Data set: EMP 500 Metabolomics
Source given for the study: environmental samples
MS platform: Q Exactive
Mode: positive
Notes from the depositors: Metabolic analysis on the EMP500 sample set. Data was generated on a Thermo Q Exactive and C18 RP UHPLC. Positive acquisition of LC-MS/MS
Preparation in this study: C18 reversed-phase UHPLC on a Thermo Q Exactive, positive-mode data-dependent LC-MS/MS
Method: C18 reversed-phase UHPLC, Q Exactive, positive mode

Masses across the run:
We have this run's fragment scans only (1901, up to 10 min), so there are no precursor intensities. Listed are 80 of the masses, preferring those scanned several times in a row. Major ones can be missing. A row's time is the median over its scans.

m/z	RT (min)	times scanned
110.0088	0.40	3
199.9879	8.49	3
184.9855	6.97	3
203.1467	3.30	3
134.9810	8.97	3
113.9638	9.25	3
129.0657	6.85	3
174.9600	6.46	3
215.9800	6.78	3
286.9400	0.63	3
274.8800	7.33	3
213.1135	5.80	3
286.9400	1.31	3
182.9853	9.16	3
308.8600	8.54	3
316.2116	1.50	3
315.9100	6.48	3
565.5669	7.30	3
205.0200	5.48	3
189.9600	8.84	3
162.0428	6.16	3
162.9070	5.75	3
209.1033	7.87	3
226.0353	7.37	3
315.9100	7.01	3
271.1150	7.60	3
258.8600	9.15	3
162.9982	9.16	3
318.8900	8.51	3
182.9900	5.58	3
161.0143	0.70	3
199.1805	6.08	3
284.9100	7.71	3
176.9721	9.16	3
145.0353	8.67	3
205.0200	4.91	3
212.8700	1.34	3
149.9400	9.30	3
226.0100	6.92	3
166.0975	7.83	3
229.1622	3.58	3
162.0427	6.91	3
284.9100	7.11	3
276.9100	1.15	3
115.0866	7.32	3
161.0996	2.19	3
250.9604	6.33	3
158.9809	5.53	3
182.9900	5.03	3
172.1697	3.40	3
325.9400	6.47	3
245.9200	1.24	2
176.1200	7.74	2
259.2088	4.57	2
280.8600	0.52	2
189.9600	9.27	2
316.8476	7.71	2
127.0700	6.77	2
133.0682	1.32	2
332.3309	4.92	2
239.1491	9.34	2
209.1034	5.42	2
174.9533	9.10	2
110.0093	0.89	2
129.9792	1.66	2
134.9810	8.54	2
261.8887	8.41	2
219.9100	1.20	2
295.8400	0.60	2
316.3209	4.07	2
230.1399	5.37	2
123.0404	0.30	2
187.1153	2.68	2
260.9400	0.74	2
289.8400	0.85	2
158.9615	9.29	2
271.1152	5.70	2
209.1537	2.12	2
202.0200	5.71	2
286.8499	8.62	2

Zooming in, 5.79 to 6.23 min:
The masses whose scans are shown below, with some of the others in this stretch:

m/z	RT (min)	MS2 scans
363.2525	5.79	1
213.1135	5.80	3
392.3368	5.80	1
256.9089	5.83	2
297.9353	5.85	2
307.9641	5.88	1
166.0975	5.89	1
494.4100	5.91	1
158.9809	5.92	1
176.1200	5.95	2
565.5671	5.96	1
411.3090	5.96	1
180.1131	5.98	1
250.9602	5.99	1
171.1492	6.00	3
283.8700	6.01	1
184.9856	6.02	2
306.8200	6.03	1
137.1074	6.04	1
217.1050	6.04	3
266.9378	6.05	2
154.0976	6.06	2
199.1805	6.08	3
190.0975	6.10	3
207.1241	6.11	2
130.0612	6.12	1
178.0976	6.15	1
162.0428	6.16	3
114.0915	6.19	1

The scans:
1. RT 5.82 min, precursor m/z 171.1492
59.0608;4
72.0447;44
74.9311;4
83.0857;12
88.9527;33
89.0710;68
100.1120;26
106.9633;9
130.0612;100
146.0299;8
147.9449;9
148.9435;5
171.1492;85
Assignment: Ion C9H19N2O+, likely [M+H]+ of C9H18N2O; structure open. Confidence 0.89.
Structure candidates for C9H18N2O [M+H]+, most likely first:
  21% 3-amino-N-cyclohexylpropanamide, NCCC(=O)NC1CCCCC1
  5% 3-amino-N-(1-methylcyclopentyl)propanamide, CC1(NC(=O)CCN)CCCC1
  3% 2-amino-N-cyclohexylpropanamide, CC(N)C(=O)NC1CCCCC1
  3% 3-Cyclohexyl-1,1-dimethylurea, CN(C)C(=O)NC1CCCCC1
  68% something else
Peak formulas, by exact mass:
  m/z 72.0447 C3H6NO+ loss of C6H13N
  m/z 83.0857 C6H11+ loss of C3H8N2O
  m/z 89.0710 C3H9N2O+ loss of C6H10
  m/z 100.1120 C6H14N+ loss of C3H5NO
  m/z 171.1492 C9H19N2O+ (precursor)

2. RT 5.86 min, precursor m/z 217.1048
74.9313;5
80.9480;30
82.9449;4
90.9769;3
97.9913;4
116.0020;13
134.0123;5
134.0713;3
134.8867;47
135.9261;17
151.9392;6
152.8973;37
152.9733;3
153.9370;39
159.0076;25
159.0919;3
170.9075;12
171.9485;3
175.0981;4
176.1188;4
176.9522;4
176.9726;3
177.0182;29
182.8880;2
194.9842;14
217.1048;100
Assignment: Reads as inorganic or metal-containing ion. This scan alone may not settle the call. Confidence 0.78.

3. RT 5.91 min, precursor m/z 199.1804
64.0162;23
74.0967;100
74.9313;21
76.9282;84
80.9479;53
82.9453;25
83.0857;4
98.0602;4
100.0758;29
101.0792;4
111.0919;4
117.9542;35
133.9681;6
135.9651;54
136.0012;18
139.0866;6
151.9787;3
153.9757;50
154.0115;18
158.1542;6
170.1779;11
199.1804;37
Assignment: Tentative composition C11H23N2O+. This scan alone may not settle the call. Some main peaks are unassigned, so the spectrum may be mixed.

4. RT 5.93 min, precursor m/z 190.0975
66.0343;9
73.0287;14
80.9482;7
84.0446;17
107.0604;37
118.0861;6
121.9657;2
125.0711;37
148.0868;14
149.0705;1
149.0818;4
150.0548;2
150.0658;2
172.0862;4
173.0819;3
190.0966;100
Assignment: Ion C10H12N3O+, likely [M+H]+ of C10H11N3O; structure open. Confidence 0.71.
Structure candidates for C10H11N3O [M+H]+, most likely first:
  12% Cc1cc(C)n2c(=O)cc(C)nc2n1 (in silico)
  88% something else
Peak formulas, by exact mass:
  m/z 66.0343 C4H4N+ loss of C6H8N2O
  m/z 84.0446 C4H6NO+ loss of C6H6N2
  m/z 107.0604 C6H7N2+ loss of C4H5NO
  m/z 125.0711 C6H9N2O+ loss of C4H3N
  m/z 148.0868 C8H10N3+ loss of C2H2O
  m/z 150.0658 C7H8N3O+ loss of C3H4
  m/z 172.0862 C10H10N3+ loss of H2O
  m/z 190.0966 C10H12N3O+ (precursor)

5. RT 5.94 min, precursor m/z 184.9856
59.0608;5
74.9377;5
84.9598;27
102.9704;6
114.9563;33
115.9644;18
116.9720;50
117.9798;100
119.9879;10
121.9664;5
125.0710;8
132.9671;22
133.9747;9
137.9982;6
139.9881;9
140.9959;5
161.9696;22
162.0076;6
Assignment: Reads as inorganic or metal-containing ion. Confidence 0.80.

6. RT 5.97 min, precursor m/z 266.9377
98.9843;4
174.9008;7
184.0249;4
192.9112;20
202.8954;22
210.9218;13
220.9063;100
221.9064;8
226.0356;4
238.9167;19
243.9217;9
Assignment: Reads as inorganic or metal-containing ion. Confidence 0.80.

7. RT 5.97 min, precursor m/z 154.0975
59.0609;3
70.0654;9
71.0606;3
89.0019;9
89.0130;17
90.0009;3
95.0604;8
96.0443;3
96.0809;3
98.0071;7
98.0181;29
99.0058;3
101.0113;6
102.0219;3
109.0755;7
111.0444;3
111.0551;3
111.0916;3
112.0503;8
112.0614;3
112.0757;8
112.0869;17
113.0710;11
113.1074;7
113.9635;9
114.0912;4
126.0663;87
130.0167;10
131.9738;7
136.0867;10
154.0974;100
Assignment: Ion C7H12N3O+, likely [M+H]+ of C7H11N3O; structure open. Confidence 0.81.
Structure candidates for C7H11N3O [M+H]+, most likely first:
  10% N-Acetylhistamine, CC(=O)NCCc1c[nH]cn1
  90% something else
Peak formulas, by exact mass:
  m/z 70.0654 C4H8N+ loss of C3H4N2O
  m/z 95.0604 C5H7N2+ loss of C2H5NO
  m/z 109.0755 C6H9N2+ loss of CH3NO
  m/z 112.0503 C4H6N3O+ loss of C3H6
  m/z 112.0757 C6H10NO+ loss of CH2N2
  m/z 112.0869 C5H10N3+ loss of C2H2O
  m/z 113.0710 C5H9N2O+ loss of C2H3N
  m/z 114.0912 C6H12NO+ loss of CN2
  m/z 126.0663 C5H8N3O+ loss of C2H4
  m/z 136.0867 C7H10N3+ loss of H2O
  m/z 154.0974 C7H12N3O+ (precursor)

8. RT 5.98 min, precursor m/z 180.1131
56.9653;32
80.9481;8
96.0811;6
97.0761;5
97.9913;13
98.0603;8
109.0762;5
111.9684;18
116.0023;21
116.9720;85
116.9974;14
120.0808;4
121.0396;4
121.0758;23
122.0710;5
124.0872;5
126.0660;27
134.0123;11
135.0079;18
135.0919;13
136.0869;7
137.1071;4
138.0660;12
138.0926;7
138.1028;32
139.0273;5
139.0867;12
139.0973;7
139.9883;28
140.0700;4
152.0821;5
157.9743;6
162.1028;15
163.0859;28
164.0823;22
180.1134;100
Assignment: Tentative composition C9H14N3O+. This scan alone may not settle the call.

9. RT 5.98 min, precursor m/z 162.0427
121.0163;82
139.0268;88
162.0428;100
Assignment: Likely calcium adduct ion: CaC2H10N4O2+. Confidence 0.67.

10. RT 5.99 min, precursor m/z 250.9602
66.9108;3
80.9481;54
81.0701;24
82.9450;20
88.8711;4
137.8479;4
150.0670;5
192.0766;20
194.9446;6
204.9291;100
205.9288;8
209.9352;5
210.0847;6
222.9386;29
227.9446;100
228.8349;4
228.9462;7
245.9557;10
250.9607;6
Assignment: Reads as inorganic or metal-containing ion. Confidence 0.80.

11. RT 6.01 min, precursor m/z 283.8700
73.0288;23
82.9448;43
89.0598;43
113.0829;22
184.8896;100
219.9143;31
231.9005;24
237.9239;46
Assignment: Reads as inorganic or metal-containing ion. Confidence 0.65.

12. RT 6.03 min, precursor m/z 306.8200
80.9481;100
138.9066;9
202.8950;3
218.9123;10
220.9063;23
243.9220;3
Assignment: Reads as inorganic or metal-containing ion. Confidence 0.80.

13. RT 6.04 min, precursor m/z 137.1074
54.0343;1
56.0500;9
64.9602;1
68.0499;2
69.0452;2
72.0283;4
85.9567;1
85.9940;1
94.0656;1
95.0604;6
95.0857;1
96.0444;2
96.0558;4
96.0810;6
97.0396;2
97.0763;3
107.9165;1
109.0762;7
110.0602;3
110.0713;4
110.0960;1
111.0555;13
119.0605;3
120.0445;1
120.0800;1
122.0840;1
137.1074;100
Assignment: The ion is C8H13N2+.

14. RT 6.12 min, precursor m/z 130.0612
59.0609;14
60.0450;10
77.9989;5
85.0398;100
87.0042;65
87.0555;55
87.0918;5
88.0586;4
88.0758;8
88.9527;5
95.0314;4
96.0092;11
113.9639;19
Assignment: Ion C4H8N3O2+, likely [M+H]+ of C4H7N3O2; structure open. Confidence 0.85.
Peak formulas, by exact mass:
  m/z 59.0609 C2H7N2+ loss of C2HNO2
  m/z 60.0450 C2H6NO+ loss of C2H2N2O
  m/z 85.0398 C3H5N2O+ loss of CH3NO
  m/z 87.0555 C3H7N2O+ loss of HNCO

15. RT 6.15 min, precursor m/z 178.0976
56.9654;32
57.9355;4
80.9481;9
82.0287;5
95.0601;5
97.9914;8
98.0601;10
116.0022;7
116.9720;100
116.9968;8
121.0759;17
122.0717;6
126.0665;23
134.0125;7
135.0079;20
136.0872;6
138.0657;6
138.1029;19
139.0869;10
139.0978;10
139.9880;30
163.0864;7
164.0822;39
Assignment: Tentative composition C9H12N3O+. This scan alone may not settle the call. Some main peaks are unassigned, so the spectrum may be mixed.

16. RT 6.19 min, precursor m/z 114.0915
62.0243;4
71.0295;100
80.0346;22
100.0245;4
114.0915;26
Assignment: Tentative composition C6H12NO+. Some main peaks are unassigned, so the spectrum may be mixed.

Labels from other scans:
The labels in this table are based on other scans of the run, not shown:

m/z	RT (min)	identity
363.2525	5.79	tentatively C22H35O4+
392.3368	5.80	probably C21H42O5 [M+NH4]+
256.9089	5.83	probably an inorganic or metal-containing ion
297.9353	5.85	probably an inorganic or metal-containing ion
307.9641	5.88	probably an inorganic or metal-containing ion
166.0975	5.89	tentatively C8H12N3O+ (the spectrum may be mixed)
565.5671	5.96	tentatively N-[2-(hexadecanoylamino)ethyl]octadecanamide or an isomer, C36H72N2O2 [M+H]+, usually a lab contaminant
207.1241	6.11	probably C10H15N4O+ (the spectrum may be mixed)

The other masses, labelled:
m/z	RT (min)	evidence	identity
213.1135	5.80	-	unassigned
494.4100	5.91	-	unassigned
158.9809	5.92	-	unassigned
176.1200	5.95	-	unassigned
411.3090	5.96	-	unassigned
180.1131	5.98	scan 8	tentatively C9H14N3O+
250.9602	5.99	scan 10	probably an inorganic or metal-containing ion
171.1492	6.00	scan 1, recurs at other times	probably C9H18N2O [M+H]+ (perhaps background, or a peak's tail)
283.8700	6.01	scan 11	probably an inorganic or metal-containing ion
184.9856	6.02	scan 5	probably an inorganic or metal-containing ion
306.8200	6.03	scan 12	probably an inorganic or metal-containing ion
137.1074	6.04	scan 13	probably C8H13N2+
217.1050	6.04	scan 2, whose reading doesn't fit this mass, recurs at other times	unassigned (perhaps background, or a peak's tail)
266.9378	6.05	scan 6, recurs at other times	probably an inorganic or metal-containing ion (perhaps background, or a peak's tail)
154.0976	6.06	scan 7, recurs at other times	probably C7H11N3O [M+H]+ (perhaps background, or a peak's tail)
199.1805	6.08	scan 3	tentatively C11H23N2O+ (the spectrum may be mixed)
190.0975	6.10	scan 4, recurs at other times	probably C10H11N3O [M+H]+ (perhaps background, or a peak's tail)
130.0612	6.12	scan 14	probably C4H7N3O2 [M+H]+
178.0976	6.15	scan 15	tentatively C9H12N3O+ (the spectrum may be mixed)
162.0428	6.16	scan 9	probably a calcium adduct ion
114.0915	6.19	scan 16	tentatively C6H12NO+ (the spectrum may be mixed)